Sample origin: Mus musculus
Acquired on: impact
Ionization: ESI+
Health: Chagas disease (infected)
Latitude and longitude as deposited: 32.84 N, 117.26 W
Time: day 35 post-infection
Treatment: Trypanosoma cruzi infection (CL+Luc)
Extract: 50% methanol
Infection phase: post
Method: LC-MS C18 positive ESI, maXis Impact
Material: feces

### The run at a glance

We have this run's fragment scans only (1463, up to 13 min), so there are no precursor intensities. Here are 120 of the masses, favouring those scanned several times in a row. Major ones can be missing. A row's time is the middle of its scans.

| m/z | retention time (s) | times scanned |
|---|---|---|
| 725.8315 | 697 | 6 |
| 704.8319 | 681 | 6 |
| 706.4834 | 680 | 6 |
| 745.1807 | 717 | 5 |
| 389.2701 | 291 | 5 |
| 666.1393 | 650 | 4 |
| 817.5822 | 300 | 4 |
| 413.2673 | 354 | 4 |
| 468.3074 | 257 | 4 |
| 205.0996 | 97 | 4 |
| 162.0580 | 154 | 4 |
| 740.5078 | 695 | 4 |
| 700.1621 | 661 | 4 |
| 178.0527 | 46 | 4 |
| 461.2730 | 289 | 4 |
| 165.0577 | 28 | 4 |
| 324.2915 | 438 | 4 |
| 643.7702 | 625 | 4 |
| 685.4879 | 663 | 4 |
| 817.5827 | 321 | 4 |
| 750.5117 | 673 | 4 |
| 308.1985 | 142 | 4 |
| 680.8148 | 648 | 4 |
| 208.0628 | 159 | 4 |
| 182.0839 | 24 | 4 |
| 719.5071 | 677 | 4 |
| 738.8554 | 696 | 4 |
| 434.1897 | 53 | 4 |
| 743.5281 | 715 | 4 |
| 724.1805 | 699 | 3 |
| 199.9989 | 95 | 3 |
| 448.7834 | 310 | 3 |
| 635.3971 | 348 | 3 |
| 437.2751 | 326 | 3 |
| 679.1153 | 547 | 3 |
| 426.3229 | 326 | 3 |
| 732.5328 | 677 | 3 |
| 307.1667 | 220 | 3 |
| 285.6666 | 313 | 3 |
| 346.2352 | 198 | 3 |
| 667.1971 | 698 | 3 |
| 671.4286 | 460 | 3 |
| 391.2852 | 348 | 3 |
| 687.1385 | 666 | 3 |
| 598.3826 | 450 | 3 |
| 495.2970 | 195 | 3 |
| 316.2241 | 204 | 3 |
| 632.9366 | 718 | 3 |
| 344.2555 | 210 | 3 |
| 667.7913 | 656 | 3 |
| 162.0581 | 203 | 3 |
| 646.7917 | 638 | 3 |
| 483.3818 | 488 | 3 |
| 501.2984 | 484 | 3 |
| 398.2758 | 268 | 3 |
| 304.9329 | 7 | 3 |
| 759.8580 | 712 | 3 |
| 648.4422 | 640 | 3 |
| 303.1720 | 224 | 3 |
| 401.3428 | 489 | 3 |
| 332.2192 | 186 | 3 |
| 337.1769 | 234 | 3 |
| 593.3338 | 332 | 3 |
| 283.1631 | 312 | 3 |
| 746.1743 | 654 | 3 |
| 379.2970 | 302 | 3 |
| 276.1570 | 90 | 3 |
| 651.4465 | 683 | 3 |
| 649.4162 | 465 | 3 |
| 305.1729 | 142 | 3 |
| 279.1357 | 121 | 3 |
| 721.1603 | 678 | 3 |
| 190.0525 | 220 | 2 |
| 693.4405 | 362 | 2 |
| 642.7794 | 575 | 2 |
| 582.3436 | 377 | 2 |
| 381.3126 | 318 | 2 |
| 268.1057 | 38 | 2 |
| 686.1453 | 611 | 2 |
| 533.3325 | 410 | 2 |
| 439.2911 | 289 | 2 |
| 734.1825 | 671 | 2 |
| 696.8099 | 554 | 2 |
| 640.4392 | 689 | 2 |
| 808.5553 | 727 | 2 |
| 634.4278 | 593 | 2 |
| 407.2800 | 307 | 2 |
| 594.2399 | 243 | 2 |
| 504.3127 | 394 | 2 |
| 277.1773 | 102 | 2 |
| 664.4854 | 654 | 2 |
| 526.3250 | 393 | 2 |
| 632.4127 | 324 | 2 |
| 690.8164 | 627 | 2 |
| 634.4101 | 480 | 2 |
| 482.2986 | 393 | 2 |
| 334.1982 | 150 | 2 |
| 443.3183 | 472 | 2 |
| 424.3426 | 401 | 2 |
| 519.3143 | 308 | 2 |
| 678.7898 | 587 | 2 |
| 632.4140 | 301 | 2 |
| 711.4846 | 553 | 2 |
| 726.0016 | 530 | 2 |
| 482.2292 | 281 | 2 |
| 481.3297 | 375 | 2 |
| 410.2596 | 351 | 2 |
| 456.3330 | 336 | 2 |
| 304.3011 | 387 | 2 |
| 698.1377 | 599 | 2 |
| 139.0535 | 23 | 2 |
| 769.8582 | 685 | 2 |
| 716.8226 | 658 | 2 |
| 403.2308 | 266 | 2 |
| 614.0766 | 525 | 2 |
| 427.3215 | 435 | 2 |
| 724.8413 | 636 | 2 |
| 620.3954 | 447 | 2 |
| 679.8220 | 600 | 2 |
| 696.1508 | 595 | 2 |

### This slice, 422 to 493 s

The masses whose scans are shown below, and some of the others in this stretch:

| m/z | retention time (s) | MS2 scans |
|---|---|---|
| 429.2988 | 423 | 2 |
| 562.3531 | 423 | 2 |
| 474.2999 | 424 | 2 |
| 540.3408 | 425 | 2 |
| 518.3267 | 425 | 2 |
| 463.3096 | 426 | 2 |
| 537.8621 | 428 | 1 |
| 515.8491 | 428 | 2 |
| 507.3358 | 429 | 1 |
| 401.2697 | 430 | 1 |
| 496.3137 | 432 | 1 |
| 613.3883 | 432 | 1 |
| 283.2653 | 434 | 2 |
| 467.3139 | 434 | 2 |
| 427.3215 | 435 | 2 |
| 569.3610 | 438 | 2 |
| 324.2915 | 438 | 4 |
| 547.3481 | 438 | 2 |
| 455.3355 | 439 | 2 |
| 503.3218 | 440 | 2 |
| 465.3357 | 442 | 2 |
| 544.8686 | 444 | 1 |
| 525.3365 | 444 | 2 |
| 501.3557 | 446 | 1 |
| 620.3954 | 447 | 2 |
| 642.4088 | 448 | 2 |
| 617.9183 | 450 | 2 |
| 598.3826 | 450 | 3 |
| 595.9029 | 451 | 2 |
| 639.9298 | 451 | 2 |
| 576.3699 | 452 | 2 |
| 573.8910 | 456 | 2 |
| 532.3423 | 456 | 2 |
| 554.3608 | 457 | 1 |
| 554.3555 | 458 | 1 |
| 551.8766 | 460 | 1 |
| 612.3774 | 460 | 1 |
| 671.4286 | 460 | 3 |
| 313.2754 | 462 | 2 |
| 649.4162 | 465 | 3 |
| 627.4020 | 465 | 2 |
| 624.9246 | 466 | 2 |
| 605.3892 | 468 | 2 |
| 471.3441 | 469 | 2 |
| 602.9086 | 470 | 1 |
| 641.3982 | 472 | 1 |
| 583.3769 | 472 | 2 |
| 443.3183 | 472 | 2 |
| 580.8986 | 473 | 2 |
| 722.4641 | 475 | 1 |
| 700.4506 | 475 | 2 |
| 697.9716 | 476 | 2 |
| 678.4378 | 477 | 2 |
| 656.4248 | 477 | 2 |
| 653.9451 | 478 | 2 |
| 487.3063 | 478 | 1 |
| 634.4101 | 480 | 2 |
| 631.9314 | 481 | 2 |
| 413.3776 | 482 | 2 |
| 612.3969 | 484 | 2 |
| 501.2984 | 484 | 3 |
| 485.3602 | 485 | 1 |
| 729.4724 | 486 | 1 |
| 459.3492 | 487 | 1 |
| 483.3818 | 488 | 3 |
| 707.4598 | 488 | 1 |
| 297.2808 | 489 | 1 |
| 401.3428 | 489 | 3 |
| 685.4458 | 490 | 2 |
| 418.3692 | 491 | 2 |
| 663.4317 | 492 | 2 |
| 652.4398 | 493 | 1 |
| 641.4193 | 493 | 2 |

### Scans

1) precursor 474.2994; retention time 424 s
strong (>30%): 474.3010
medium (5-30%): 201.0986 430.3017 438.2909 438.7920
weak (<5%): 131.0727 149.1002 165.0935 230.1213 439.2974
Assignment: Formula: undetermined. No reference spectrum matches.

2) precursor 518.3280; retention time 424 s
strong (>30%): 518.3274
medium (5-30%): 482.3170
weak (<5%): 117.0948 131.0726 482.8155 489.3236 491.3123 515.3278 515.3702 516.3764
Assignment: Best ion formula, uncertain: C26H49NO7P+. This scan alone may not settle the call.

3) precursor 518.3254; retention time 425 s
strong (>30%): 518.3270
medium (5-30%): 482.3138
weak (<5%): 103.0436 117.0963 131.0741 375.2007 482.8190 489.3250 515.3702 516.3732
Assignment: Best ion formula, uncertain: C26H49NO7P+. This scan alone may not settle the call.

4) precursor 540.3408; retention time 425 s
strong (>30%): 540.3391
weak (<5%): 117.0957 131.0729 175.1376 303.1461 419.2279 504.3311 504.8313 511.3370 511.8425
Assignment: Formula: undetermined. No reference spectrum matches.

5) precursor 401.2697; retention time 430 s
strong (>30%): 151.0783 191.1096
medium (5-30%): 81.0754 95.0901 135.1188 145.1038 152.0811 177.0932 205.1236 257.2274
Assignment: Best ion formula, uncertain: C25H37O4+. Some main peaks are unassigned, so the spectrum may be mixed.

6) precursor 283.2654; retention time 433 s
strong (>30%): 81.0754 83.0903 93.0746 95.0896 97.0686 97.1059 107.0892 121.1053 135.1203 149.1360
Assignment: Best ion formula, uncertain: C18H35O2+. This scan alone may not settle the call. Some main peaks are unassigned, so the spectrum may be mixed.

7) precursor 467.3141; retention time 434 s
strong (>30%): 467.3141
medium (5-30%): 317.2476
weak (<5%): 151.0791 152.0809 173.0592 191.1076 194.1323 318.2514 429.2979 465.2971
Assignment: Best ion formula, uncertain: C28H44NaO4+. This scan alone may not settle the call. Confidence 0.79.
Fragment ions: 467.3141 = C28H44NaO4+ precursor | 317.2476 = C19H34NaO2+ | 191.1076 = C12H15O2+ | 173.0592 = C9H10NaO2+

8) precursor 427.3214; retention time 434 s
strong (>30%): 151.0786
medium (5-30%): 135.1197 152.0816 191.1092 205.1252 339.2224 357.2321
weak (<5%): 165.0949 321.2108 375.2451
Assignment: Likely formula C28H42O3 ([M+H]+, ion C28H43O3+). Some main peaks are unassigned, so the spectrum may be mixed.

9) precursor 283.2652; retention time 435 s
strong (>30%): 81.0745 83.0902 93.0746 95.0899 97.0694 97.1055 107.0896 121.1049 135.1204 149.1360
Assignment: Composition C18H35O2+; not identified further. This scan alone may not settle the call. Some main peaks are unassigned, so the spectrum may be mixed.

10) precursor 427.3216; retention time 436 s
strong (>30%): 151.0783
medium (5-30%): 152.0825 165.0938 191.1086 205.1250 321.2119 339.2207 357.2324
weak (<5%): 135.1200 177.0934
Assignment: Likely formula C28H42O3 ([M+H]+, ion C28H43O3+). Some main peaks are unassigned, so the spectrum may be mixed.

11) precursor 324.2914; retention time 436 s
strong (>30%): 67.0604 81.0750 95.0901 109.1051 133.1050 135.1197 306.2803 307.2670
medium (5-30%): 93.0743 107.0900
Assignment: Composition C20H38NO2+; not identified further. This scan alone may not settle the call. Some main peaks are unassigned, so the spectrum may be mixed.

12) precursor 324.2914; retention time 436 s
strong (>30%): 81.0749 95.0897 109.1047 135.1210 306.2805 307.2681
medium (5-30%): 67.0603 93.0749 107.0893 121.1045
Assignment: Composition C20H38NO2+; not identified further. This scan alone may not settle the call. Some main peaks are unassigned, so the spectrum may be mixed.

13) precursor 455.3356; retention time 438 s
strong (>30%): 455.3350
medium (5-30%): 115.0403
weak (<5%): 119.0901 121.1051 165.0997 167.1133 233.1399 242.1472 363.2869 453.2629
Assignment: Best ion formula, uncertain: C24H48NaO6+. Confidence 0.54.
Fragment ions: 455.3350 = C24H48NaO6+ precursor | 233.1399 = C11H21O5+ | 115.0403 = C5H7O3+

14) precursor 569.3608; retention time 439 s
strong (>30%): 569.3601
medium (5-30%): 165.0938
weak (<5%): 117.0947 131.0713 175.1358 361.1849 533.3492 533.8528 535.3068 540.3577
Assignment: Formula: undetermined. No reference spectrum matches.

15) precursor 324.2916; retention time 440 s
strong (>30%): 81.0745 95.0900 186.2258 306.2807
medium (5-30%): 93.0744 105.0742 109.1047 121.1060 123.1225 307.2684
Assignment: Composition C20H38NO2+; not identified further. Some main peaks are unassigned, so the spectrum may be mixed.

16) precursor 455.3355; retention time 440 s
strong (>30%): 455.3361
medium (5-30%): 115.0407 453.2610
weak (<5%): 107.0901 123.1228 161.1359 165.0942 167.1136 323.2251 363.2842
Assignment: Best ion formula, uncertain: C24H48NaO6+.

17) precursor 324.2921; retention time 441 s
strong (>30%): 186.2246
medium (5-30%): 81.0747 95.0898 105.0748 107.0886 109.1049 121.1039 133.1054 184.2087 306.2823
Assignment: Likely the lipid NAE 18:2 (C20H37NO2, [M+H]+). Confidence 0.85.
Fragment ions: 306.2823 = C20H36NO+ | 186.2246 = C12H28N+ | 184.2087 = C12H26N+

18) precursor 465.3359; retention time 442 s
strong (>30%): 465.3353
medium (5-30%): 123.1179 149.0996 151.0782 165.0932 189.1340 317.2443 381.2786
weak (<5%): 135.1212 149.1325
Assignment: Best ion formula, uncertain: C29H46NaO3+. This ion alone may not settle the call.

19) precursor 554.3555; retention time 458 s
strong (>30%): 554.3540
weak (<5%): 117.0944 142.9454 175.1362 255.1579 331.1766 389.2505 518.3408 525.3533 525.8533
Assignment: Mass differences fit 2 H2O to 518.3408. Formula: undetermined. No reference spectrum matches.

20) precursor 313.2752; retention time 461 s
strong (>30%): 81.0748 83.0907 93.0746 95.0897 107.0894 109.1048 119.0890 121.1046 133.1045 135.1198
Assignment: Best ion formula, uncertain: C19H37O3+. This scan alone may not settle the call. Some main peaks are unassigned, so the spectrum may be mixed.

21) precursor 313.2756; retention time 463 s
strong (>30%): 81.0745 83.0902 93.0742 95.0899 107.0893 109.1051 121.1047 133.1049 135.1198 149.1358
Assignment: Best ion formula, uncertain: C19H37O3+. This scan alone may not settle the call. Some main peaks are unassigned, so the spectrum may be mixed.

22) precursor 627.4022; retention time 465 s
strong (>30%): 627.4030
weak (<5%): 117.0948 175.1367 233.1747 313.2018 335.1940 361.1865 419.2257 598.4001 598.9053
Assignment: Formula: undetermined. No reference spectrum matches.

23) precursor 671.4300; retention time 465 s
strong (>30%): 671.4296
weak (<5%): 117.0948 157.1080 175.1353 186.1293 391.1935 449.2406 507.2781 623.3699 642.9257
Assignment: Formula: undetermined. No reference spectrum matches.

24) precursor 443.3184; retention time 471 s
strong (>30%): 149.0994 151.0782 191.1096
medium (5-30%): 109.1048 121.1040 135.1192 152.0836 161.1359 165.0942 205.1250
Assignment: Best ion formula, uncertain: C28H43O4+. This scan alone may not settle the call. Some main peaks are unassigned, so the spectrum may be mixed.

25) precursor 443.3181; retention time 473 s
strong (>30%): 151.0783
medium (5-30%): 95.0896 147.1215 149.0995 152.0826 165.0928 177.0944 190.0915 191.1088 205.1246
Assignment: Best ion formula, uncertain: C28H43O4+. This scan alone may not settle the call. Some main peaks are unassigned, so the spectrum may be mixed.

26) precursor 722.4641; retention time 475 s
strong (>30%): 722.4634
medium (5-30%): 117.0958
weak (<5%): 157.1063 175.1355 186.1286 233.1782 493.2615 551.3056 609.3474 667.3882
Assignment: Formula: undetermined. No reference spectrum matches.

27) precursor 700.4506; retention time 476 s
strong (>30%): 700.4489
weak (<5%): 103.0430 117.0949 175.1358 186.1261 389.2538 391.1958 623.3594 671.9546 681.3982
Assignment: Formula: undetermined. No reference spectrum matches.

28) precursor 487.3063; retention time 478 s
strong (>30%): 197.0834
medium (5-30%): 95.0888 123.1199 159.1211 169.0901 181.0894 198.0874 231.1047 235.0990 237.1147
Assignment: Composition C29H43O6+; not identified further. Confidence 0.98. Class: Prenol lipids. This scan alone may not settle the call.
Fragment ions: 237.1147 = C13H17O4+ | 235.0990 = C13H15O4+ | 231.1047 = C14H15O3+ | 197.0834 = C10H13O4+

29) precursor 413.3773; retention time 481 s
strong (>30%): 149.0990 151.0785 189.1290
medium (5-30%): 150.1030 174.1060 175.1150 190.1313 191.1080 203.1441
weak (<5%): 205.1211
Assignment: Best ion formula, uncertain: C29H49O+. This scan alone may not settle the call. Some main peaks are unassigned, so the spectrum may be mixed.

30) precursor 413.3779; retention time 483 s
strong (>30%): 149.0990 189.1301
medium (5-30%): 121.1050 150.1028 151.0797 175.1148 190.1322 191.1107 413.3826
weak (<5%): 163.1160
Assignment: Best ion formula, uncertain: C29H49O+. This scan alone may not settle the call. Some main peaks are unassigned, so the spectrum may be mixed.

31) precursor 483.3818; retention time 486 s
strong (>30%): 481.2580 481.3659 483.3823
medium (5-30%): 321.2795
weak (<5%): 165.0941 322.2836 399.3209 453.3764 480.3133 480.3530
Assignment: Best ion formula, uncertain: C30H52NaO3+. This scan alone may not settle the call.

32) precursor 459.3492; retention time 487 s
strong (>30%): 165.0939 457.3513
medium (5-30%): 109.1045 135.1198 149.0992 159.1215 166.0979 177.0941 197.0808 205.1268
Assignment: Composition C29H47O4+; not identified further. This scan alone may not settle the call. Some main peaks are unassigned, so the spectrum may be mixed.

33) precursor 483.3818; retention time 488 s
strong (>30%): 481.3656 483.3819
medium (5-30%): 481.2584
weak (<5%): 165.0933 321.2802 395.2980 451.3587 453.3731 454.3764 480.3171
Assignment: Best ion formula, uncertain: C30H52NaO3+. This scan alone may not settle the call.

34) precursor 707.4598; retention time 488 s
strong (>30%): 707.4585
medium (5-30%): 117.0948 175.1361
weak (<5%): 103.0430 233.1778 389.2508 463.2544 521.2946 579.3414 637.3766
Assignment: Best ion formula, uncertain: C34H68NaO13+. This scan alone may not settle the call.

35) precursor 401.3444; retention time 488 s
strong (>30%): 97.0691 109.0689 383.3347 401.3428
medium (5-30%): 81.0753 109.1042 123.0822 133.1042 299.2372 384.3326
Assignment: Likely formula C27H44O2 ([M+H]+, ion C27H45O2+). Some main peaks are unassigned, so the spectrum may be mixed.

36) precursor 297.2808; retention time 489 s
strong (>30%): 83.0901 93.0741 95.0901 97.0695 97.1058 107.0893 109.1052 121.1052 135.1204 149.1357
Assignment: Best ion formula, uncertain: C19H37O2+. This scan alone may not settle the call. Some main peaks are unassigned, so the spectrum may be mixed.

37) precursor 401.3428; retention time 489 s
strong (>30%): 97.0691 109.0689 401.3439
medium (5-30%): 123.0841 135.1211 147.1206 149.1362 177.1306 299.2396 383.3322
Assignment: Likely formula C27H44O2 ([M+H]+, ion C27H45O2+). Some main peaks are unassigned, so the spectrum may be mixed.

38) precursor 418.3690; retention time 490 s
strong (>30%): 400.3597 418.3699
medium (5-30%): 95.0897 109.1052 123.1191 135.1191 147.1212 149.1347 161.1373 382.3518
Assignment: Composition C27H48NO2+; not identified further.

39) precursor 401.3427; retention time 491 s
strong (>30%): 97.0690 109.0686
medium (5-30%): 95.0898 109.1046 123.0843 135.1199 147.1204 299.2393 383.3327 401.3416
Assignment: Likely formula C27H44O2 ([M+H]+, ion C27H45O2+). Some main peaks are unassigned, so the spectrum may be mixed.

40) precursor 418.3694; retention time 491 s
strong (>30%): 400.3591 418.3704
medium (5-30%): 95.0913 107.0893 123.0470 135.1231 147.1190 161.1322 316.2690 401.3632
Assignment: Composition C27H48NO2+; not identified further.

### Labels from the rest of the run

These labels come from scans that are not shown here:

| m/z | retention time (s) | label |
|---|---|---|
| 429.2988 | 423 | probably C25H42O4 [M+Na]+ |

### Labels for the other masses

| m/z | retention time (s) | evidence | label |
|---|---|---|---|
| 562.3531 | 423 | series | likely an ethoxylated polymer, one of a series with steps of C2H4O |
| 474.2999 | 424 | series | likely an ethoxylated polymer, one of a series with steps of C2H4O |
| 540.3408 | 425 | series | likely an ethoxylated polymer, one of a series with steps of C2H4O |
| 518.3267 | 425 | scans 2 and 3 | tentatively C26H49NO7P+, in a PEG-type series, so probably a contaminant |
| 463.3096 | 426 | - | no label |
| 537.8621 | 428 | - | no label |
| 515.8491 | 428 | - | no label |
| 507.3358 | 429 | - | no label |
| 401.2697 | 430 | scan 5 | tentatively C25H37O4+ (the spectrum may be mixed) |
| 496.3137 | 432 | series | likely an ethoxylated polymer, one of a series with steps of C2H4O |
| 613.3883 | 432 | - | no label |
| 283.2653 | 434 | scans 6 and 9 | tentatively C18H35O2+ (the spectrum may be mixed) |
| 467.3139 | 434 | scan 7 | tentatively C28H44NaO4+ |
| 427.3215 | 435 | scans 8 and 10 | probably C28H42O3 [M+H]+ (the spectrum may be mixed) |
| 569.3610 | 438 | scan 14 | no label |
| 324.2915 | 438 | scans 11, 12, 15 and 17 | likely NAE 18:2, C20H37NO2 [M+H]+ |
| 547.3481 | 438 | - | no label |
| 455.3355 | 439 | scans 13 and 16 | tentatively C24H48NaO6+ |
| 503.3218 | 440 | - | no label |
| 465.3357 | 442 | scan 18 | tentatively C29H46NaO3+ |
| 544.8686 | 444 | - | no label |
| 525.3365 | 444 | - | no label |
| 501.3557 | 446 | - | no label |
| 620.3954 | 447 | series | likely an ethoxylated polymer, one of a series with steps of C2H4O |
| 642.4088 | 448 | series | likely an ethoxylated polymer, one of a series with steps of C2H4O |
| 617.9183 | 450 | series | likely an ethoxylated polymer, one of a series with steps of C2H4O |
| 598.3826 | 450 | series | likely an ethoxylated polymer, one of a series with steps of C2H4O |
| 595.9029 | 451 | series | likely an ethoxylated polymer, one of a series with steps of C2H4O |
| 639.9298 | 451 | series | likely an ethoxylated polymer, one of a series with steps of C2H4O |
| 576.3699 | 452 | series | likely an ethoxylated polymer, one of a series with steps of C2H4O |
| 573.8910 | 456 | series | likely an ethoxylated polymer, one of a series with steps of C2H4O |
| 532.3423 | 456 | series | likely an ethoxylated polymer, one of a series with steps of C2H4O |
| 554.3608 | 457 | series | likely an ethoxylated polymer, one of a series with steps of C2H4O |
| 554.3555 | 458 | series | likely an ethoxylated polymer, one of a series with steps of C2H4O |
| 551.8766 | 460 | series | likely an ethoxylated polymer, one of a series with steps of C2H4O |
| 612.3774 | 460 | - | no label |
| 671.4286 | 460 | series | likely an ethoxylated polymer, one of a series with steps of C2H4O |
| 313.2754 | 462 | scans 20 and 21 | tentatively C19H37O3+ (the spectrum may be mixed) |
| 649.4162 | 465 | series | likely an ethoxylated polymer, one of a series with steps of C2H4O |
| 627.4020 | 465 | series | likely an ethoxylated polymer, one of a series with steps of C2H4O |
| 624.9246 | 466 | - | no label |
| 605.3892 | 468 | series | likely an ethoxylated polymer, one of a series with steps of C2H4O |
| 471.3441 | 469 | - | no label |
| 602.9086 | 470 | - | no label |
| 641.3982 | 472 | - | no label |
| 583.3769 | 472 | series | likely an ethoxylated polymer, one of a series with steps of C2H4O |
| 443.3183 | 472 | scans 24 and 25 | tentatively C28H43O4+ (the spectrum may be mixed) |
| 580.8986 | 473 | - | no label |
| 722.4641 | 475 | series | likely an ethoxylated polymer, one of a series with steps of C2H4O |
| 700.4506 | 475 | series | likely an ethoxylated polymer, one of a series with steps of C2H4O |
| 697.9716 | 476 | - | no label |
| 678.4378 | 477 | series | likely an ethoxylated polymer, one of a series with steps of C2H4O |
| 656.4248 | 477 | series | likely an ethoxylated polymer, one of a series with steps of C2H4O |
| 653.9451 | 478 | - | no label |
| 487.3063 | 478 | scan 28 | probably C29H43O6+ |
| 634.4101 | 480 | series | likely an ethoxylated polymer, one of a series with steps of C2H4O |
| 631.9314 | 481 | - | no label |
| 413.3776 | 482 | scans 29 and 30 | tentatively C29H49O+ (the spectrum may be mixed) |
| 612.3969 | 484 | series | likely an ethoxylated polymer, one of a series with steps of C2H4O |
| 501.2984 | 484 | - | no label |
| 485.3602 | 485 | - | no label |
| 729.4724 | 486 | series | likely an ethoxylated polymer, one of a series with steps of C2H4O |
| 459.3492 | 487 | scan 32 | probably C29H47O4+ (the spectrum may be mixed) |
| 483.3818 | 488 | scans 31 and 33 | tentatively C30H52NaO3+ |
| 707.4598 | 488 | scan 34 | tentatively C34H68NaO13+, in a PEG-type series, so probably a contaminant |
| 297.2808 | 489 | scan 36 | tentatively C19H37O2+ (the spectrum may be mixed) |
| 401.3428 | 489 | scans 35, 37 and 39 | probably C27H44O2 [M+H]+ (the spectrum may be mixed) |
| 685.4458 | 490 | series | likely an ethoxylated polymer, one of a series with steps of C2H4O |
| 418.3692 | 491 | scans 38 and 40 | probably C27H48NO2+ |
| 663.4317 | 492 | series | likely an ethoxylated polymer, one of a series with steps of C2H4O |
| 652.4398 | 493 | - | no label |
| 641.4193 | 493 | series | likely an ethoxylated polymer, one of a series with steps of C2H4O |